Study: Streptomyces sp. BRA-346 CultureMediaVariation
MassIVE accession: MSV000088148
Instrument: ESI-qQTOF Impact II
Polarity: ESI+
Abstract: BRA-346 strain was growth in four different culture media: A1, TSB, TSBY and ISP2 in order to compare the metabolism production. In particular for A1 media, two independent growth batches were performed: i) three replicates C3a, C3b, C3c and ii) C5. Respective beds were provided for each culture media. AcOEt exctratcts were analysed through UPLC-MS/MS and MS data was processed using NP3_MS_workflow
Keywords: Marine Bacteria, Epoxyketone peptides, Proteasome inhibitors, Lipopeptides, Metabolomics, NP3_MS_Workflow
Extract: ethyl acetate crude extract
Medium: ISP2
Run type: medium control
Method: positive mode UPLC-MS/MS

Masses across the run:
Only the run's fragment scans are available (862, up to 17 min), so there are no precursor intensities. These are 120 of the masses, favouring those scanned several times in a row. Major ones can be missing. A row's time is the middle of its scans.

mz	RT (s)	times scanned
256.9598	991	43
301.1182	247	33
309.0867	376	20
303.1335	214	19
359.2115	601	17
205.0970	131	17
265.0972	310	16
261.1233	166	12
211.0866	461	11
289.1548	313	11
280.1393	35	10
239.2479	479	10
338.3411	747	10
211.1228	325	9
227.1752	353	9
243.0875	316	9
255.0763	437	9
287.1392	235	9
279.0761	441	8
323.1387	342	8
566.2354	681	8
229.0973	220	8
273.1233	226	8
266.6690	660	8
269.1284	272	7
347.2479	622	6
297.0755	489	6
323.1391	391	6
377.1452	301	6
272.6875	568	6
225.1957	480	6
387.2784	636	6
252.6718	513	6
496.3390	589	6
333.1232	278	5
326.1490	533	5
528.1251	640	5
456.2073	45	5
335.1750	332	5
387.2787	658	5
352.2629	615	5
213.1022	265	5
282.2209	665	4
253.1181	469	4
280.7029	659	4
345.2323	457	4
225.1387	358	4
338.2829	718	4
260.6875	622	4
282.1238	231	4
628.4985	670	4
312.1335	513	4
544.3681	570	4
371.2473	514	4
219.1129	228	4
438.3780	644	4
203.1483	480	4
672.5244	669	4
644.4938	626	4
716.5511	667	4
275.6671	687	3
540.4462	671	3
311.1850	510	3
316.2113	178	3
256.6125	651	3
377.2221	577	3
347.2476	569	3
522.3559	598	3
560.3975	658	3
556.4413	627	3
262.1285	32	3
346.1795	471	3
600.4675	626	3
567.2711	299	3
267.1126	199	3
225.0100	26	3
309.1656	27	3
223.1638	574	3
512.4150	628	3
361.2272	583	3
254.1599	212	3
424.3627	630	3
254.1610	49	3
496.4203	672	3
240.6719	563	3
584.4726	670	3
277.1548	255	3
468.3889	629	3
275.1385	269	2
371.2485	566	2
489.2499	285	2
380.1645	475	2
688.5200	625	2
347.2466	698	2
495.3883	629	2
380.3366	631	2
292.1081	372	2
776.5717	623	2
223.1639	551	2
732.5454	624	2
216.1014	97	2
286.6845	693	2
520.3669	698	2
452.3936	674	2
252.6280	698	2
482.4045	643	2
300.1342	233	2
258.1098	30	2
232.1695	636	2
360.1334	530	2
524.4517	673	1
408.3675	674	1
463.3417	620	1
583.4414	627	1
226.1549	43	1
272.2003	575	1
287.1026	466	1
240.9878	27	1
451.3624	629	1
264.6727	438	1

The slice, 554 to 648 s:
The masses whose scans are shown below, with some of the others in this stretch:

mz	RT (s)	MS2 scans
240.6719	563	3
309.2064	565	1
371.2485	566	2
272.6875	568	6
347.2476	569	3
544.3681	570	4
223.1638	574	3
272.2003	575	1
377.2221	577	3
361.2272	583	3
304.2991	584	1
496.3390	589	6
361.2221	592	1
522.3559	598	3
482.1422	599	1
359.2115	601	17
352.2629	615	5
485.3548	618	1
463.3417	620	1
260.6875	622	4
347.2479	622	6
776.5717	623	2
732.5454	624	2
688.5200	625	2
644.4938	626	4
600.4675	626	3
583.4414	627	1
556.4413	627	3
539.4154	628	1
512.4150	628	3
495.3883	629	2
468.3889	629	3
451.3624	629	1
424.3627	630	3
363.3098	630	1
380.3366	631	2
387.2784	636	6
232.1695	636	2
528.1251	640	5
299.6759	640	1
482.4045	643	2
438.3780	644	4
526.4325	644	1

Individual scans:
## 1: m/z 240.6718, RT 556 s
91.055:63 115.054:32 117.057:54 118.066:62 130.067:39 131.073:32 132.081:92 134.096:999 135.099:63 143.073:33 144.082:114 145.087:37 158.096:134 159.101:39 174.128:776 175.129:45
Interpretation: Not annotated.

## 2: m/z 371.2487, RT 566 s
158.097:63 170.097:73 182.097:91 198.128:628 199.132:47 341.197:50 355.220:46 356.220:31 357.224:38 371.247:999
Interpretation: C26H31N2+; most likely C26H30N2 as [M+H]+. No structure assigned.
Peak formulas, by exact mass:
  371.247 C26H31N2+ (precursor)
  198.128 C14H16N+
  182.097 C13H12N+
  170.097 C12H12N+
  158.097 C11H12N+
Chance of each structure:
  C=C(c1ccc2c(c1)C(C)=CC(C)(C)N2)c1ccc2c(c1)C(C)=CC(C)(C)N2 as [M+H]+ (in silico) 5%
  CC(=CC1=[N+](C)c2ccccc2C1(C)C)C=C1N(C)c2ccccc2C1(C)C as [M]+ 5%
  not listed 90%

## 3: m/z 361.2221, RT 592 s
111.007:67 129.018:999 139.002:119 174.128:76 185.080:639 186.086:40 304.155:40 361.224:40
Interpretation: [M+H]+ of C18H32O7, probably Tributyl citrate, CCCCOC(=O)CC(O)(CC(=O)OCCCC)C(=O)OCCCC. Likely class: Carboxylic acids and derivatives.
Peak formulas, by exact mass:
  361.224 C18H33O7+ (precursor)
  185.080 C9H13O4+
  129.018 C5H5O4+
Chance of each structure for C18H32O7 [M+H]+:
  Tributyl citrate, CCCCOC(=O)CC(O)(CC(=O)OCCCC)C(=O)OCCCC 80%
  tris(2-methylpropyl) 2-hydroxypropane-1,2,3-tricarboxylate, CC(C)COC(=O)CC(O)(CC(=O)OCC(C)C)C(=O)OCC(C)C 5%
  not listed 15%

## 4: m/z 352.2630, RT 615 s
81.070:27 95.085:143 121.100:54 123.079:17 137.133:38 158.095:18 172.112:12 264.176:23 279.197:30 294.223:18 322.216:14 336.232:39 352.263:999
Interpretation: Ion formula C24H34NO+; adduct and structure open.
Peak formulas, by exact mass:
  352.263 C24H34NO+ (precursor)
  336.232 C23H30NO+ (loss of CH4)
  322.216 C22H28NO+ (loss of C2H6)
  294.223 C21H28N+ (loss of C3H6O)
  264.176 C19H22N+ (loss of C5H12O)
  172.112 C12H14N+
  137.133 C10H17+
  121.100 C9H13+
  95.085 C7H11+
  81.070 C6H9+

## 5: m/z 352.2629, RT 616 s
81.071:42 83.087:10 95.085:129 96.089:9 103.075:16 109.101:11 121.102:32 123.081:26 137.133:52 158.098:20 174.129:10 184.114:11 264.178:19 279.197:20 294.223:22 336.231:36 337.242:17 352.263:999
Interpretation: Ion formula C24H34NO+; adduct and structure open.
Peak formulas, by exact mass:
  352.263 C24H34NO+ (precursor)
  336.231 C23H30NO+ (loss of CH4)
  294.223 C21H28N+ (loss of C3H6O)
  279.197 C20H25N+•
  174.129 C12H16N+
  137.133 C10H17+
  123.081 C8H11O+
  121.102 C9H13+
  109.101 C8H13+
  95.085 C7H11+
  81.071 C6H9+

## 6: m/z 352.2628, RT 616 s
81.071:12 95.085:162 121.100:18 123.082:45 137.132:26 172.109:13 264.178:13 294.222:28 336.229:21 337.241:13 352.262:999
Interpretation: Ion formula C24H34NO+; adduct and structure open.
Peak formulas, by exact mass:
  352.262 C24H34NO+ (precursor)
  294.222 C21H28N+ (loss of C3H6O)
  137.132 C10H17+
  121.100 C9H13+
  95.085 C7H11+
  81.071 C6H9+

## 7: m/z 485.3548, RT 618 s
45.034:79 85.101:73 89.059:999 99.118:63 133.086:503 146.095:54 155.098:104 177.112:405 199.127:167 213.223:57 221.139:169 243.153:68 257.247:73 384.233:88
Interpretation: Low-mass fragments fit 99.118 C7H15+, 89.059 C4H9O2+, 85.101 C6H13+, 45.034 C2H5O+.

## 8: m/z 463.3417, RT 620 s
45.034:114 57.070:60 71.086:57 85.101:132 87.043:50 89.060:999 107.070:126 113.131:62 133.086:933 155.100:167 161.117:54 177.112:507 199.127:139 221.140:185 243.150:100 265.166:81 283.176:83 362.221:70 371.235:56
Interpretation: Low-mass fragments fit 133.086 C6H13O3+, 107.070 C4H11O3+, 89.060 C4H9O2+, 85.101 C6H13+, 71.086 C5H11+, 57.070 C4H9+, 45.034 C2H5O+.

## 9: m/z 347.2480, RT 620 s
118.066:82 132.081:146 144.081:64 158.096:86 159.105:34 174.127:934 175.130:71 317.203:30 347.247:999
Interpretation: Ion C24H31N2+. It halves on fragmentation, so it may be [2M+H]+ of C12H15N.
Peak formulas, by exact mass:
  347.247 C24H31N2+ (precursor)
  174.127 C12H16N+
  158.096 C11H12N+
  144.081 C10H10N+
  132.081 C9H10N+
  118.066 C8H8N+

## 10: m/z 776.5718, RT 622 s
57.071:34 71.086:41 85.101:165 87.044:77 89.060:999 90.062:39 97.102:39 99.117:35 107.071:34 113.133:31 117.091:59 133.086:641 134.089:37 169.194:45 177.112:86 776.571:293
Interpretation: C38H82NO14+; most likely C38H78O14 as [M+NH4]+. No structure assigned.
Peak formulas, by exact mass:
  776.571 C38H82NO14+ (precursor)
  177.112 C8H17O4+
  133.086 C6H13O3+
  117.091 C6H13O2+
  89.060 C4H9O2+
  87.044 C4H7O2+
  85.101 C6H13+
  71.086 C5H11+

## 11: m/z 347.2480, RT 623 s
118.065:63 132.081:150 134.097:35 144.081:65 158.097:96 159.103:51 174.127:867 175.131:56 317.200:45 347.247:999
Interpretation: Possibly a dimer, [2M+H]+, monomer C12H15N (ion C24H31N2+).
Peak formulas, by exact mass:
  347.247 C24H31N2+ (precursor)
  317.200 C22H25N2+ (loss of C2H6)
  174.127 C12H16N+
  158.097 C11H12N+
  144.081 C10H10N+
  134.097 C9H12N+
  132.081 C9H10N+
  118.065 C8H8N+

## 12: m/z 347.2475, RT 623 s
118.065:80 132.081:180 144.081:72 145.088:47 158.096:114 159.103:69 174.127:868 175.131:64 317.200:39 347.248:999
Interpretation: C24H31N2+: either [2M+H]+ of C12H15N, whose ion is the main fragment, or one molecule of that size.
Peak formulas, by exact mass:
  347.248 C24H31N2+ (precursor)
  317.200 C22H25N2+ (loss of C2H6)
  174.127 C12H16N+
  158.096 C11H12N+
  144.081 C10H10N+
  132.081 C9H10N+
  118.065 C8H8N+

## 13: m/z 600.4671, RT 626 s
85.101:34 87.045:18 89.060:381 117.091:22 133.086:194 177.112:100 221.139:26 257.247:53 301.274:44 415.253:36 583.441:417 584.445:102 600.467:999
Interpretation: Tentatively Polidocanol, CCCCCCCCCCCCOCCOCCOCCOCCOCCOCCOCCOCCOCCO or a related isomer (C30H62O10, [M+NH4]+).
Peak formulas, by exact mass:
  600.467 C30H66NO10+ (precursor)
  583.441 C30H63O10+ (loss of NH3)
  415.253 C18H39O10+
  301.274 C18H37O3+
  257.247 C16H33O2+
  221.139 C10H21O5+
  177.112 C8H17O4+
  133.086 C6H13O3+
  117.091 C6H13O2+
  89.060 C4H9O2+
  87.045 C4H7O2+
  85.101 C6H13+

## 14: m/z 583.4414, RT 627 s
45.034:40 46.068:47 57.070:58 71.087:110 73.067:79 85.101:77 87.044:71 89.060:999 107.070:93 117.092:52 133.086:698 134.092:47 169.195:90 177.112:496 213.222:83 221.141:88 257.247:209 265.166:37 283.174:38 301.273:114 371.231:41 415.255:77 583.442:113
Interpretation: Comes out with scan 13, and the two masses fit one molecule, C30H62O10, as [M+NH4]+ there and [M+H]+ here. Tentatively Polidocanol, CCCCCCCCCCCCOCCOCCOCCOCCOCCOCCOCCOCCOCCO or a related isomer (C30H62O10, [M+H]+).
Peak formulas, by exact mass:
  583.442 C30H63O10+ (precursor)
  415.255 C18H39O10+
  301.273 C18H37O3+
  257.247 C16H33O2+
  213.222 C14H29O+
  177.112 C8H17O4+
  169.195 C12H25+
  133.086 C6H13O3+
  117.092 C6H13O2+
  107.070 C4H11O3+
  89.060 C4H9O2+
  87.044 C4H7O2+
  85.101 C6H13+
  71.087 C5H11+
  57.070 C4H9+
  45.034 C2H5O+

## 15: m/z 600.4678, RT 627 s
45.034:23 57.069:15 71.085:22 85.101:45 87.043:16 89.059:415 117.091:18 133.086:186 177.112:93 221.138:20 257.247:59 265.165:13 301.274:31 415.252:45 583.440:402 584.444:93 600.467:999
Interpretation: Tentative: Polidocanol (C30H62O10, [M+NH4]+), C(CCCCC)CCCCCCOCCOCCOCCOCCOCCOCCOCCOCCOCCO, or a close isomer. The spectrum does not place double bonds or branches.
Peak formulas, by exact mass:
  600.467 C30H66NO10+ (precursor)
  583.440 C30H63O10+ (loss of NH3)
  415.252 C18H39O10+
  301.274 C18H37O3+
  265.165 C12H25O6+
  257.247 C16H33O2+
  221.138 C10H21O5+
  177.112 C8H17O4+
  133.086 C6H13O3+
  117.091 C6H13O2+
  89.059 C4H9O2+
  87.043 C4H7O2+
  85.101 C6H13+
  71.085 C5H11+
  57.069 C4H9+
  45.034 C2H5O+

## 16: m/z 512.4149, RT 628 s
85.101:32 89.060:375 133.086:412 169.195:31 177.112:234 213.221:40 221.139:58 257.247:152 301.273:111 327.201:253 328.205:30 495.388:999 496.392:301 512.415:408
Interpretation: Tentatively Dodecylheptaglycol, CCCCCCCCCCCCOCCOCCOCCOCCOCCOCCOCCO or a related isomer (C26H54O8, [M+NH4]+).
Peak formulas, by exact mass:
  512.415 C26H58NO8+ (precursor)
  495.388 C26H55O8+ (loss of NH3)
  327.201 C14H31O8+
  257.247 C16H33O2+
  221.139 C10H21O5+
  213.221 C14H29O+
  177.112 C8H17O4+
  133.086 C6H13O3+
  89.060 C4H9O2+

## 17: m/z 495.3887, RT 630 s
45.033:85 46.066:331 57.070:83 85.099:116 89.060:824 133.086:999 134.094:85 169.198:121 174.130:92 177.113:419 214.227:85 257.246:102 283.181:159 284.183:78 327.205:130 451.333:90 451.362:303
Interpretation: Appears at about the same time as scan 16, and the two masses fit one molecule, C26H54O8, as [M+NH4]+ there and [M+H]+ here. The ion is then C26H55O8+.
Peak formulas, by exact mass:
  451.362 C24H51O7+ (loss of C2H4O)
  177.113 C8H17O4+
  133.086 C6H13O3+
  89.060 C4H9O2+
  57.070 C4H9+
  45.033 C2H5O+
Chance of each structure for C26H54O8 [M+H]+:
  Dodecylheptaglycol, CCCCCCCCCCCCOCCOCCOCCOCCOCCOCCOCCO 49%
  not listed 51%

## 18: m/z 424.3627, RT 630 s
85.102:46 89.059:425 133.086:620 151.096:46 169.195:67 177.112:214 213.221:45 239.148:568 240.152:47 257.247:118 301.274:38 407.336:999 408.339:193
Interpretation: [M+NH4]+ of C22H46O6; probably Laureth-5, CCCCCCCCCCCCOCCOCCOCCOCCOCCO or a near isomer.
Peak formulas, by exact mass:
  407.336 C22H47O6+ (loss of NH3)
  239.148 C10H23O6+
  213.221 C14H29O+
  169.195 C12H25+
  151.096 C6H15O4+
  85.102 C6H13+

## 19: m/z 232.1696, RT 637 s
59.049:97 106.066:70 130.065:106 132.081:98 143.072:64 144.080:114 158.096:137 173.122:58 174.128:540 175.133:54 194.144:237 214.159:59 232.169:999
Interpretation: Ion formula C15H22NO+; adduct and structure open.
Peak formulas, by exact mass:
  232.169 C15H22NO+ (precursor)
  214.159 C15H20N+ (loss of H2O)
  174.128 C12H16N+ (loss of C3H6O)
  158.096 C11H12N+ (loss of C4H10O)
  144.080 C10H10N+ (loss of C5H12O)
  143.072 C10H9N+•
  132.081 C9H10N+
  130.065 C9H8N+
  59.049 C3H7O+

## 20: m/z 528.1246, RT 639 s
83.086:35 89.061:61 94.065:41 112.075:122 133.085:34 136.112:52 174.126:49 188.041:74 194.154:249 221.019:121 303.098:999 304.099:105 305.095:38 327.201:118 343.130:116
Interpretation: C23H27N3NaO6S2+ fits the precursor's mass; [M+Na]+ of C23H27N3O6S2. Structure not assigned.
Peak formulas, by exact mass:
  194.154 C12H20NO+
  174.126 C10H17NNa+
  136.112 C9H14N+
  112.075 C6H10NO+
  94.065 C6H8N+

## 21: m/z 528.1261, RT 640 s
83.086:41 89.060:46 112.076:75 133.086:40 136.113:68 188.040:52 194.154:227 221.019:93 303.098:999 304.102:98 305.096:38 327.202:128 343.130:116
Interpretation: Low-mass fragments fit 136.113 C9H14N+, 112.076 C6H10NO+.

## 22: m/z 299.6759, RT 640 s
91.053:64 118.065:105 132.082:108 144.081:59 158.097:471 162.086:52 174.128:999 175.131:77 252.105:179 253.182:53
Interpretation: Unassigned.

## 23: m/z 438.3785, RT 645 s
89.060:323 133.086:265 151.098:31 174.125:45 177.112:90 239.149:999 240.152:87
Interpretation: C23H52NO6+; most likely C23H48O6 as [M+NH4]+. No structure assigned.
Peak formulas, by exact mass:
  239.149 C10H23O6+
Chance of each structure for C23H48O6 [M+NH4]+:
  2-[2-[2-[2-(2-tridecoxyethoxy)ethoxy]ethoxy]ethoxy]ethanol, CCCCCCCCCCCCCOCCOCCOCCOCCOCCO 13%
  CCCCCCCCCCCC(C)OCCOCCOCCOCCOCCO (in silico) 8%
  CCCCCCCC(CCCCC)OCCOCCOCCOCCOCCO 3%
  not listed 76%

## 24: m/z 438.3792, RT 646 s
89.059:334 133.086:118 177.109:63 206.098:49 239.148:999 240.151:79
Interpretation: C23H52NO6+; most likely C23H48O6 as [M+NH4]+. No structure assigned. Likely class: Organooxygen compounds.
Peak formulas, by exact mass:
  239.148 C10H23O6+
Chance of each structure for C23H48O6 [M+NH4]+:
  2-[2-[2-[2-(2-tridecoxyethoxy)ethoxy]ethoxy]ethoxy]ethanol, CCCCCCCCCCCCCOCCOCCOCCOCCOCCO 13%
  CCCCCCCCCCCC(C)OCCOCCOCCOCCOCCO (in silico) 8%
  CCCCCCCC(CCCCC)OCCOCCOCCOCCOCCO 3%
  not listed 76%

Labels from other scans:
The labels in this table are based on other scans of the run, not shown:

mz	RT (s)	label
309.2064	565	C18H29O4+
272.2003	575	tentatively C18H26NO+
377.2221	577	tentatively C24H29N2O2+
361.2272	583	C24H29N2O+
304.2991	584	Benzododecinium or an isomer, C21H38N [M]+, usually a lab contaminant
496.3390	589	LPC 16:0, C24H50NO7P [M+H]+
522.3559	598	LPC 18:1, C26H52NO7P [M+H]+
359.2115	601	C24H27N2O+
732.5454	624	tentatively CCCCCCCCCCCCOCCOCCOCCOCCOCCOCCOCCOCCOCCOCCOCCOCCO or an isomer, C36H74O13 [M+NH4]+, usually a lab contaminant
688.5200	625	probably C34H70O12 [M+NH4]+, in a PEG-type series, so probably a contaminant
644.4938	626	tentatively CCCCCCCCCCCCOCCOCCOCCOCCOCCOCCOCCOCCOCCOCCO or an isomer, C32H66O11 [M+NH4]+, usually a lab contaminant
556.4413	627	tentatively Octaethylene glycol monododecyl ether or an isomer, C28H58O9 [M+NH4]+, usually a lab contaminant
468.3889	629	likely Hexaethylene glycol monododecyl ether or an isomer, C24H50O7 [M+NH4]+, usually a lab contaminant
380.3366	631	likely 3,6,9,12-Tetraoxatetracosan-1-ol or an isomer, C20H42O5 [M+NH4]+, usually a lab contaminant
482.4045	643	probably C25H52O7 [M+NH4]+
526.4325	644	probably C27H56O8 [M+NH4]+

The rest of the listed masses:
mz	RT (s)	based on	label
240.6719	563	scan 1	unknown
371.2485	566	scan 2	probably C26H30N2 [M+H]+
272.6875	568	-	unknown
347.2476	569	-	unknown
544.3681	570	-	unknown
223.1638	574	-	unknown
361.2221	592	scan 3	likely Tributyl citrate, C18H32O7 [M+H]+, usually a lab contaminant
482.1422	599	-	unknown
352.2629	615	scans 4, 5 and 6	C24H34NO+
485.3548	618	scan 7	unknown
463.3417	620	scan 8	unknown
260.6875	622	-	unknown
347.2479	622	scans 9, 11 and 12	C24H31N2+
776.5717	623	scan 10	probably C38H78O14 [M+NH4]+, in a PEG-type series, so probably a contaminant
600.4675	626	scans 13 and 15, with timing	probably [M+NH4]+ of the molecule that gives 583.4414 (tentatively Polidocanol or an isomer), usually a lab contaminant
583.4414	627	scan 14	tentatively Polidocanol or an isomer, C30H62O10 [M+H]+, usually a lab contaminant
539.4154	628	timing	probably [M+H]+ of the molecule that gives 556.4413 (tentatively Octaethylene glycol monododecyl ether or an isomer), usually a lab contaminant
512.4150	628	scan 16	tentatively Dodecylheptaglycol or an isomer, C26H54O8 [M+NH4]+, usually a lab contaminant
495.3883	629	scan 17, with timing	probably [M+H]+ of the molecule that gives 512.4150 (tentatively Dodecylheptaglycol or an isomer), usually a lab contaminant
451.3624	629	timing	probably [M+H]+ of the molecule that gives 468.3889 (likely Hexaethylene glycol monododecyl ether or an isomer), usually a lab contaminant
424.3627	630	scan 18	likely Laureth-5 or an isomer, C22H46O6 [M+NH4]+, usually a lab contaminant
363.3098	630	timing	probably [M+H]+ of the molecule that gives 380.3366 (likely 3,6,9,12-Tetraoxatetracosan-1-ol or an isomer), usually a lab contaminant
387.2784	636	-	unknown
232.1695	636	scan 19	C15H22NO+
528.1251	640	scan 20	probably C23H27N3O6S2 [M+Na]+
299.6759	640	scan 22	unknown
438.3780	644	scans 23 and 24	probably C23H48O6 [M+NH4]+

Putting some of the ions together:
- At 627 s, 2 masses probably come from one molecule, tentatively Polidocanol or an isomer (C30H62O10), usually a lab contaminant: 583.4414 [M+H]+ and 600.4675 [M+NH4]+.
- At 627 s, 2 masses probably come from one molecule, tentatively Octaethylene glycol monododecyl ether or an isomer (C28H58O9), usually a lab contaminant: 556.4413 [M+NH4]+ and 539.4154 [M+H]+.
- At 628 s, 2 masses probably come from one molecule, tentatively Dodecylheptaglycol or an isomer (C26H54O8), usually a lab contaminant: 512.4150 [M+NH4]+ and 495.3883 [M+H]+.
- At 629 s, 2 masses probably come from one molecule, likely Hexaethylene glycol monododecyl ether or an isomer (C24H50O7), usually a lab contaminant: 468.3889 [M+NH4]+ and 451.3624 [M+H]+.
- At 631 s, 2 masses probably come from one molecule, likely 3,6,9,12-Tetraoxatetracosan-1-ol or an isomer (C20H42O5), usually a lab contaminant: 380.3366 [M+NH4]+ and 363.3098 [M+H]+.